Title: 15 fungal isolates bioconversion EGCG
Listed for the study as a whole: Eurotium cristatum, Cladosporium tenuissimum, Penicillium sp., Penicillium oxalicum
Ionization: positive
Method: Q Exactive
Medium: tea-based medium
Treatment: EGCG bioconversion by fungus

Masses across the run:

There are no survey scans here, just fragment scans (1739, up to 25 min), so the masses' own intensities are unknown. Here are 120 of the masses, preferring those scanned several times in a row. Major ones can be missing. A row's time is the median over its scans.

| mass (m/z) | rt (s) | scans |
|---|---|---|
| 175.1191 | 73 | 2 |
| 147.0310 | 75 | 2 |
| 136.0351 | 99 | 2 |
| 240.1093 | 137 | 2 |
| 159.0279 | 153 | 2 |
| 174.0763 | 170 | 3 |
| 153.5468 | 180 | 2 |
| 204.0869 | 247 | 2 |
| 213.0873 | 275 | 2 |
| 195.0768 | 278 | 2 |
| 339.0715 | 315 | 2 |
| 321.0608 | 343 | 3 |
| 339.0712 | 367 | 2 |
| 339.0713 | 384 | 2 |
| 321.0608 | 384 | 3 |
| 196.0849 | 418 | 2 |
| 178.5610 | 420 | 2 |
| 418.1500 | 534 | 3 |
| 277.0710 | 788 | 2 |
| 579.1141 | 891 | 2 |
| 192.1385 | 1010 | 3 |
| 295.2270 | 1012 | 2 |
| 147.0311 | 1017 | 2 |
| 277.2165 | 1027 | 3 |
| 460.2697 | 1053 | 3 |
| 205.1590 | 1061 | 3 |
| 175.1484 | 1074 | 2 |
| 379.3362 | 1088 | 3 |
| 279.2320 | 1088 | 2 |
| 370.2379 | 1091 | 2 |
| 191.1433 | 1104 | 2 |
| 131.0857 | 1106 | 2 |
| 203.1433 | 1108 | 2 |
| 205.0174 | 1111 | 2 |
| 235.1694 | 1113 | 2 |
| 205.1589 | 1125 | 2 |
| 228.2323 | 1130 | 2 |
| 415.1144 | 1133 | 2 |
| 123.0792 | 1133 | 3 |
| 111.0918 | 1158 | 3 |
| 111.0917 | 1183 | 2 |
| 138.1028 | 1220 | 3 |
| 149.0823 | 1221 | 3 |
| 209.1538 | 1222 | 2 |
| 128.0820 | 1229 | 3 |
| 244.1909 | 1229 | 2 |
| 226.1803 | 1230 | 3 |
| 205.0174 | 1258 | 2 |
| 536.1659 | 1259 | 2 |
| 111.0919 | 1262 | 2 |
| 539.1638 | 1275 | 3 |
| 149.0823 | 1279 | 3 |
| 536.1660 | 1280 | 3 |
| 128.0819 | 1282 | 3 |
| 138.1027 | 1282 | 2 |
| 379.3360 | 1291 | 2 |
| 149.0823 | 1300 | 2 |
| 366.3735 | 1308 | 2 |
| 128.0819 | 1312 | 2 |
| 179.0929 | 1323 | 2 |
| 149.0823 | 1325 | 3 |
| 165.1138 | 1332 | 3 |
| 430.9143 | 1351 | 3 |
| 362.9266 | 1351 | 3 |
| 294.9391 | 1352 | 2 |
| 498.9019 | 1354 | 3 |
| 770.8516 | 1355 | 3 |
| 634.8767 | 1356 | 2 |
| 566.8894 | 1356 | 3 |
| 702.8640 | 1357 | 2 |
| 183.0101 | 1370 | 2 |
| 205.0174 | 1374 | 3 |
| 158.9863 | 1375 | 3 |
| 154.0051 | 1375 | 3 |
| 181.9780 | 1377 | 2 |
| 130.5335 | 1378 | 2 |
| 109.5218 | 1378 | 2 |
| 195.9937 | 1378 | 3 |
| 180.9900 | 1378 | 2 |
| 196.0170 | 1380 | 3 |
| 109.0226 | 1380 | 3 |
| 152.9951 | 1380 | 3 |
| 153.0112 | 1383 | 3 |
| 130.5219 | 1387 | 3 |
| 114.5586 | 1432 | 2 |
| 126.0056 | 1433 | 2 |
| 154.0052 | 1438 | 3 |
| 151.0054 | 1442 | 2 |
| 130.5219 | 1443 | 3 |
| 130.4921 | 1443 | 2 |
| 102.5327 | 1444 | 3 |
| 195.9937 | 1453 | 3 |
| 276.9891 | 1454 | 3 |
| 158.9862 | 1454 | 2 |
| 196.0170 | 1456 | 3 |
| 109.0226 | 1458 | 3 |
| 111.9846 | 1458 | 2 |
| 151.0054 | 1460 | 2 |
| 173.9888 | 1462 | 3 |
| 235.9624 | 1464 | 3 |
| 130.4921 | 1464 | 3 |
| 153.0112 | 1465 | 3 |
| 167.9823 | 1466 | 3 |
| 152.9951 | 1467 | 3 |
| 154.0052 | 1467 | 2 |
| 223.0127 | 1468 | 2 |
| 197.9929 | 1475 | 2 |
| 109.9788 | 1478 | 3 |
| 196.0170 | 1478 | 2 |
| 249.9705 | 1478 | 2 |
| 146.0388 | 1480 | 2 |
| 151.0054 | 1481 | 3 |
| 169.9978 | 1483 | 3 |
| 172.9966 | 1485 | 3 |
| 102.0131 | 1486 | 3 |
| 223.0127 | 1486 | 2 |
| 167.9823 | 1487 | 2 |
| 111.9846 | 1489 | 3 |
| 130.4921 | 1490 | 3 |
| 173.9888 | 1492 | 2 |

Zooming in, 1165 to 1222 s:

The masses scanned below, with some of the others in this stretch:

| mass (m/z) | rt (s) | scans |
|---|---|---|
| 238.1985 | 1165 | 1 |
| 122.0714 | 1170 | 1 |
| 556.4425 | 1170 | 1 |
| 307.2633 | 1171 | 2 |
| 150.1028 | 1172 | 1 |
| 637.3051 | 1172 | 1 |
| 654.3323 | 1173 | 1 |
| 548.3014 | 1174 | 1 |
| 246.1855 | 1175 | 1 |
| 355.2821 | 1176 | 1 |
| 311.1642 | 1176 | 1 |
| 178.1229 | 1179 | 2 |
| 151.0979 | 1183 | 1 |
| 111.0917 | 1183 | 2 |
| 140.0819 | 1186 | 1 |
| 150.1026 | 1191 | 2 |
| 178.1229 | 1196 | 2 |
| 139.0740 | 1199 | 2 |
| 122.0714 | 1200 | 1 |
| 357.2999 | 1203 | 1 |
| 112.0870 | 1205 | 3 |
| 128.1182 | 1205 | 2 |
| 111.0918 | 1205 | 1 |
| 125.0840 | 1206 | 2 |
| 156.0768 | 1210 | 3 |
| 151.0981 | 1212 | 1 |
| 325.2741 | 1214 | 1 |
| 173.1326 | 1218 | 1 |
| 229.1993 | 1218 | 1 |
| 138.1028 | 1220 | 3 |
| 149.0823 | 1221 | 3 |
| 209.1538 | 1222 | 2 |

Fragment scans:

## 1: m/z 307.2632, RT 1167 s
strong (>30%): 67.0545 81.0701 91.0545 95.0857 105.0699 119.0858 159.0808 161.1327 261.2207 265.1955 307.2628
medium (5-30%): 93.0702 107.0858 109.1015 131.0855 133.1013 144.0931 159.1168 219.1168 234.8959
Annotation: The ion is C20H35O2+.
Fragment ions:
- 67.0545 C5H7+
- 81.0701 C6H9+
- 91.0545 C7H7+
- 93.0702 C7H9+
- 95.0857 C7H11+
- 105.0699 C8H9+
- 107.0858 C8H11+
- 109.1015 C8H13+
- 119.0858 C9H11+
- 131.0855 C10H11+
- 133.1013 C10H13+
- 159.1168 C12H15+
- 161.1327 C12H17+
- 307.2628 C20H35O2+ (precursor)
Candidates for C20H34O2 [M+H]+, with the chance of each:
- 0.36 mestanolone m, CC12CCC(O)CC1CCC1C2CCC2(C)C1CCC2(C)O
- 0.05 CC1(O)CC23CCC4C(C)(CO)CCCC4(C)C2CCC1C3
- 0.04 (3beta,5beta,17alpha)-19-Norpregnane-3,17-diol, CCC1(O)CCC2C3CCC4CC(O)CCC4C3CCC21C
- 0.55 not listed

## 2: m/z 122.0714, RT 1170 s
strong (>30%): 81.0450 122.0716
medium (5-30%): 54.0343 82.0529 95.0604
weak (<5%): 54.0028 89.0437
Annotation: The ion is C6H8N3+.
Fragment ions:
- 54.0343 C3H4N+
- 81.0450 C4H5N2+
- 95.0604 C5H7N2+
- 122.0716 C6H8N3+ (precursor)

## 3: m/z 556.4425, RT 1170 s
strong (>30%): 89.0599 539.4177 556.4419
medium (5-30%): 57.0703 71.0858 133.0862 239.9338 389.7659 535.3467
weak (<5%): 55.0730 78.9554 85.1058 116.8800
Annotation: Tentative composition C28H62NO9+. The call may need more than this one scan.
Fragment ions:
- 57.0703 C4H9+
- 71.0858 C5H11+
- 89.0599 C4H9O2+
- 133.0862 C6H13O3+
- 539.4177 C28H59O9+
- 556.4419 C28H62NO9+ (precursor)
Candidates for C28H58O9 [M+NH4]+, with the chance of each:
- 0.45 Octaethylene glycol monododecyl ether, CCCCCCCCCCCCOCCOCCOCCOCCOCCOCCOCCOCCO
- 0.55 not listed

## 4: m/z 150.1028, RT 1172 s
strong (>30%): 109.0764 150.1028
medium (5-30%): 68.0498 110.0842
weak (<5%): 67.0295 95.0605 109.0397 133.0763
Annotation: The ion is C8H12N3+.
Fragment ions:
- 68.0498 C4H6N+
- 109.0764 C6H9N2+
- 150.1028 C8H12N3+ (precursor)

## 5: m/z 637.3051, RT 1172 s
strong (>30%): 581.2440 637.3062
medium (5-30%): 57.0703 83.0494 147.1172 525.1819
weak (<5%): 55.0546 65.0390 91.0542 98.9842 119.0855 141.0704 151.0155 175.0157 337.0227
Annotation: Losses from the precursor: C4H8 to 581.2440. Fragments with one fitting formula: 147.1172 C11H15+, 119.0855 C9H11+, 91.0542 C7H7+, 83.0494 C5H7O+, 57.0703 C4H9+, 55.0546 C4H7+. No formula scored well. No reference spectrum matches.

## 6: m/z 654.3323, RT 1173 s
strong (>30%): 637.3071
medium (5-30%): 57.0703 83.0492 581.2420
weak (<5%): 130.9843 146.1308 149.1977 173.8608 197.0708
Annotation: Tentative composition C33H54NO8P2+. The call may need more than this one scan.
Fragment ions:
- 57.0703 C4H9+
- 83.0492 C5H7O+
- 637.3071 C33H51O8P2+
Candidates for C33H50O8P2 [M+NH4]+, with the chance of each:
- 0.30 CC(C)(C)c1ccc(OP2(=O)OCC3(CO2)COP(=O)(Oc2ccc(C(C)(C)C)cc2C(C)(C)C)OC3)c(C(C)(C)C)c1
- 0.70 not listed

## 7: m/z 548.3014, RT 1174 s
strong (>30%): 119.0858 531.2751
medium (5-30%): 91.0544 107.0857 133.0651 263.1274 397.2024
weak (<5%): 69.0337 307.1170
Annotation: Ion C33H42NO6+, likely [M+NH4]+ of C33H38O6; structure open.
Fragment ions:
- 91.0544 C7H7+
- 107.0857 C8H11+
- 119.0858 C9H11+
- 133.0651 C9H9O+
- 263.1274 C15H19O4+
- 397.2024 C24H29O5+
- 531.2751 C33H39O6+

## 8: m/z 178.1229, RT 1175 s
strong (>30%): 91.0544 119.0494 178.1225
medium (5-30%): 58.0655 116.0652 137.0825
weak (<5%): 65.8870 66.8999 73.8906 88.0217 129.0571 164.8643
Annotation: The ion is C11H16NO+.
Fragment ions:
- 58.0655 C3H8N+
- 91.0544 C7H7+
- 119.0494 C8H7O+
- 178.1225 C11H16NO+ (precursor)
Candidates for C11H16NO [M]+, with the chance of each:
- 0.45 trimethyl(phenacyl)azanium, C[N+](C)(C)CC(=O)c1ccccc1
- 0.07 (4-formylphenyl)methyl-trimethylazanium, C[N+](C)(C)Cc1ccc(C=O)cc1
- 0.04 trimethyl-(2-oxo-1-phenylethyl)azanium, C[N+](C)(C)C(C=O)c1ccccc1
- 0.44 not listed

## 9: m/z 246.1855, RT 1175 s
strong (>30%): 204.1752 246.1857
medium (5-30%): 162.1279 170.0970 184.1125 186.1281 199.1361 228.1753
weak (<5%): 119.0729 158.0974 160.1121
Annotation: The ion is C16H24NO+.
Fragment ions:
- 158.0974 C11H12N+
- 160.1121 C11H14N+
- 162.1279 C11H16N+
- 184.1125 C13H14N+
- 186.1281 C13H16N+
- 199.1361 C14H17N+•
- 204.1752 C14H22N+
- 228.1753 C16H22N+
- 246.1857 C16H24NO+ (precursor)

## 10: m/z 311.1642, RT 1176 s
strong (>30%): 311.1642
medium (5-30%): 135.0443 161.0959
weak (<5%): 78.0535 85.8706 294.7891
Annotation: [M+H]+ of C20H22O3; best candidate, uncertain: Avobenzone, COc1ccc(C(=O)CC(=O)c2ccc(C(C)(C)C)cc2)cc1. Likely class: Linear 1,3-diarylpropanoids.
Fragment ions:
- 135.0443 C8H7O2+
- 161.0959 C11H13O+
- 311.1642 C20H23O3+ (precursor)
Candidates for C20H22O3 [M+H]+, with the chance of each:
- 0.66 Avobenzone, COc1ccc(C(=O)CC(=O)c2ccc(C(C)(C)C)cc2)cc1
- 0.04 1-(3-tert-butylphenyl)-3-(4-methoxyphenyl)propane-1,3-dione, COc1ccc(C(=O)CC(=O)c2cccc(C(C)(C)C)c2)cc1
- 0.30 not listed

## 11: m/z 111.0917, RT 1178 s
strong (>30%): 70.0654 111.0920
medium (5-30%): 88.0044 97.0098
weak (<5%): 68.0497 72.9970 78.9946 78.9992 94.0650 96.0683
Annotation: The ion is C6H11N2+.
Fragment ions:
- 68.0497 C4H6N+
- 70.0654 C4H8N+
- 94.0650 C6H8N+
- 111.0920 C6H11N2+ (precursor)

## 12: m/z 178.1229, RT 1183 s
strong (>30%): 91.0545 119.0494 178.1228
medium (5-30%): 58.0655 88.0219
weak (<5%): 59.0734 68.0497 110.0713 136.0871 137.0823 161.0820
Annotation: The ion is C11H16NO+.
Fragment ions:
- 58.0655 C3H8N+
- 91.0545 C7H7+
- 119.0494 C8H7O+
- 178.1228 C11H16NO+ (precursor)
Candidates for C11H16NO [M]+, with the chance of each:
- 0.45 trimethyl(phenacyl)azanium, C[N+](C)(C)CC(=O)c1ccccc1
- 0.07 (4-formylphenyl)methyl-trimethylazanium, C[N+](C)(C)Cc1ccc(C=O)cc1
- 0.04 trimethyl-(2-oxo-1-phenylethyl)azanium, C[N+](C)(C)C(C=O)c1ccccc1
- 0.44 not listed

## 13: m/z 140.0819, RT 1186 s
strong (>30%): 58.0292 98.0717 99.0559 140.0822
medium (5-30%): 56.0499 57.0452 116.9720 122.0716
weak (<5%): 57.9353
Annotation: The ion is C6H10N3O+.
Fragment ions:
- 56.0499 C3H6N+
- 57.0452 C2H5N2+
- 58.0292 C2H4NO+
- 98.0717 C4H8N3+
- 99.0559 C4H7N2O+
- 122.0716 C6H8N3+
- 140.0822 C6H10N3O+ (precursor)

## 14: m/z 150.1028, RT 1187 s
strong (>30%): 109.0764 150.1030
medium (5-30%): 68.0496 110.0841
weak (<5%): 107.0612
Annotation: The ion is C8H12N3+. Likely class: Azoles.
Fragment ions:
- 68.0496 C4H6N+
- 107.0612 C6H7N2+
- 109.0764 C6H9N2+
- 150.1030 C8H12N3+ (precursor)

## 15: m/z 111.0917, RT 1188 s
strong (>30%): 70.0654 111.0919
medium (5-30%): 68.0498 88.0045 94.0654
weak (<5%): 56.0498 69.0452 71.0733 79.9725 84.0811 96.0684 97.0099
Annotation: The ion is C6H11N2+.
Fragment ions:
- 56.0498 C3H6N+
- 68.0498 C4H6N+
- 69.0452 C3H5N2+
- 70.0654 C4H8N+
- 84.0811 C5H10N+
- 94.0654 C6H8N+
- 111.0919 C6H11N2+ (precursor)

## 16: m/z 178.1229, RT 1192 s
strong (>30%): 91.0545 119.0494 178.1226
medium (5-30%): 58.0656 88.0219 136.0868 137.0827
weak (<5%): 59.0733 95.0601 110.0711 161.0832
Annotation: The ion is C11H16NO+.
Fragment ions:
- 58.0656 C3H8N+
- 91.0545 C7H7+
- 119.0494 C8H7O+
- 178.1226 C11H16NO+ (precursor)
Candidates for C11H16NO [M]+, with the chance of each:
- 0.45 trimethyl(phenacyl)azanium, C[N+](C)(C)CC(=O)c1ccccc1
- 0.07 (4-formylphenyl)methyl-trimethylazanium, C[N+](C)(C)Cc1ccc(C=O)cc1
- 0.04 trimethyl-(2-oxo-1-phenylethyl)azanium, C[N+](C)(C)C(C=O)c1ccccc1
- 0.44 not listed

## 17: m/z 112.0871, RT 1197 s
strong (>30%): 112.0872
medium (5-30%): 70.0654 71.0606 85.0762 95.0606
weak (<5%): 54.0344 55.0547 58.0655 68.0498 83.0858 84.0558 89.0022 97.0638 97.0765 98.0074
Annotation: The ion is C5H10N3+.
Fragment ions:
- 54.0344 C3H4N+
- 55.0547 C4H7+
- 58.0655 C3H8N+
- 68.0498 C4H6N+
- 70.0654 C4H8N+
- 71.0606 C3H7N2+
- 84.0558 C3H6N3+
- 85.0762 C4H9N2+
- 95.0606 C5H7N2+
- 112.0872 C5H10N3+ (precursor)

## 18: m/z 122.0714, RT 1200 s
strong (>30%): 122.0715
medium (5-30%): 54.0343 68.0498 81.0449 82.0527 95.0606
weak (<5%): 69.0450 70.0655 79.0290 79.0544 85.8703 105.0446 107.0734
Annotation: The ion is C6H8N3+.
Fragment ions:
- 54.0343 C3H4N+
- 68.0498 C4H6N+
- 81.0449 C4H5N2+
- 95.0606 C5H7N2+
- 105.0446 C6H5N2+
- 122.0715 C6H8N3+ (precursor)

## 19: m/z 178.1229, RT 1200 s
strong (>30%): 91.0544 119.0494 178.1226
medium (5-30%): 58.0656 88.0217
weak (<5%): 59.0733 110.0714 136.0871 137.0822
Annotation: The ion is C11H16NO+.
Fragment ions:
- 58.0656 C3H8N+
- 91.0544 C7H7+
- 119.0494 C8H7O+
- 178.1226 C11H16NO+ (precursor)
Candidates for C11H16NO [M]+, with the chance of each:
- 0.45 trimethyl(phenacyl)azanium, C[N+](C)(C)CC(=O)c1ccccc1
- 0.07 (4-formylphenyl)methyl-trimethylazanium, C[N+](C)(C)Cc1ccc(C=O)cc1
- 0.04 trimethyl-(2-oxo-1-phenylethyl)azanium, C[N+](C)(C)C(C=O)c1ccccc1
- 0.44 not listed

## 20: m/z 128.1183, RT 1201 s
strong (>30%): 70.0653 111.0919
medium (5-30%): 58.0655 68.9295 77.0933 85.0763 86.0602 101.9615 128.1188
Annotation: The ion is C6H14N3+.
Fragment ions:
- 58.0655 C3H8N+
- 70.0653 C4H8N+
- 85.0763 C4H9N2+
- 111.0919 C6H11N2+
- 128.1188 C6H14N3+ (precursor)
Candidates for C6H13N3 [M+H]+, with the chance of each:
- 0.10 3-(3-aminopropylamino)propanenitrile, N#CCCNCCCN
- 0.06 (2-methyl-1,4,5,6-tetrahydropyrimidin-6-yl)methanamine, CC1=NCCC(CN)N1
- 0.84 not listed

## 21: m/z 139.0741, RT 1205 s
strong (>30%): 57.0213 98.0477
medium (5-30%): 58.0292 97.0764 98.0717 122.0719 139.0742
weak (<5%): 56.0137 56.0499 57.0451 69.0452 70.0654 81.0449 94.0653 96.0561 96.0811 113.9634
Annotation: Fragments with one fitting formula: 122.0719 C6H8N3+, 98.0717 C4H8N3+, 97.0764 C5H9N2+. No formula scored well. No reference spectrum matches.

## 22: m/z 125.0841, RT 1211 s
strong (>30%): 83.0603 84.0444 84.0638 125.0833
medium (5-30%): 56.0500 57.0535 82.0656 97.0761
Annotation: Fragments with one fitting formula: 97.0761 C5H9N2+, 84.0444 C4H6NO+, 83.0603 C4H7N2+, 82.0656 C5H8N+, 56.0500 C3H6N+. Often a marker: 84.0444 (glutamate or glutamine fragment); isomers are possible. No formula scored well. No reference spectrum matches.

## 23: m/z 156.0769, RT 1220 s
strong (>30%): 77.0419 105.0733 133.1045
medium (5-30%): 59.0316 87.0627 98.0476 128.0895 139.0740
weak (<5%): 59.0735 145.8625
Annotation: Tentative composition C6H10N3O2+. Some main peaks are unassigned, so the spectrum may be mixed.

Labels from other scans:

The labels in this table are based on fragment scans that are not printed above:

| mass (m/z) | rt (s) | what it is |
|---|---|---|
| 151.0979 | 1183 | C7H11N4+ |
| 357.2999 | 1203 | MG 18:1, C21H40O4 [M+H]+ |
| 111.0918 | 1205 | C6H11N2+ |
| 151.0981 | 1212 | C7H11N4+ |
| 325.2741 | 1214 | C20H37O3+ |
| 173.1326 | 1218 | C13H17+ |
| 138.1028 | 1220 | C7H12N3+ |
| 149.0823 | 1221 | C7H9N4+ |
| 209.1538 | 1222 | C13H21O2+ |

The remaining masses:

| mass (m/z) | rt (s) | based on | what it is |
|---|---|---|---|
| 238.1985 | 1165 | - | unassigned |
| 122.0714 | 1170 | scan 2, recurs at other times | C6H8N3+ (perhaps background, or a peak's tail) |
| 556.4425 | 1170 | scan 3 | tentatively C28H62NO9+ |
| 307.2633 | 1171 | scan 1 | C20H35O2+ |
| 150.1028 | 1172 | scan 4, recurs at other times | C8H12N3+ (perhaps background, or a peak's tail) |
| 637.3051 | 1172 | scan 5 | unassigned |
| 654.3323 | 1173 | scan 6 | tentatively C33H54NO8P2+ |
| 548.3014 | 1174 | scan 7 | probably C33H38O6 [M+NH4]+ |
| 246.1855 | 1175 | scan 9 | C16H24NO+ |
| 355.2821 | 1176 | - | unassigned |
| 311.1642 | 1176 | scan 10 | tentatively Avobenzone, C20H22O3 [M+H]+ |
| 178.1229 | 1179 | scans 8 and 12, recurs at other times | C11H16NO+ (perhaps background, or a peak's tail) |
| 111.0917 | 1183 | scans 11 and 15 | C6H11N2+ |
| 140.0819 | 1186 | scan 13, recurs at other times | C6H10N3O+ (perhaps background, or a peak's tail) |
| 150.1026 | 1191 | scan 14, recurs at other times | C8H12N3+ (perhaps background, or a peak's tail) |
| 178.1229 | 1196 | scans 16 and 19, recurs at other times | C11H16NO+ (perhaps background, or a peak's tail) |
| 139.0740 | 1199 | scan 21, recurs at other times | unassigned (perhaps background, or a peak's tail) |
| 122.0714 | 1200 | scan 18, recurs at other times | C6H8N3+ (perhaps background, or a peak's tail) |
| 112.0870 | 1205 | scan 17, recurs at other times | C5H10N3+ (perhaps background, or a peak's tail) |
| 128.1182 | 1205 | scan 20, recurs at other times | C6H14N3+ (perhaps background, or a peak's tail) |
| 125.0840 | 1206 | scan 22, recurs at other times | unassigned (perhaps background, or a peak's tail) |
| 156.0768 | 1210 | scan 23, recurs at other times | tentatively C6H10N3O2+ (the spectrum may be mixed) (perhaps background, or a peak's tail) |
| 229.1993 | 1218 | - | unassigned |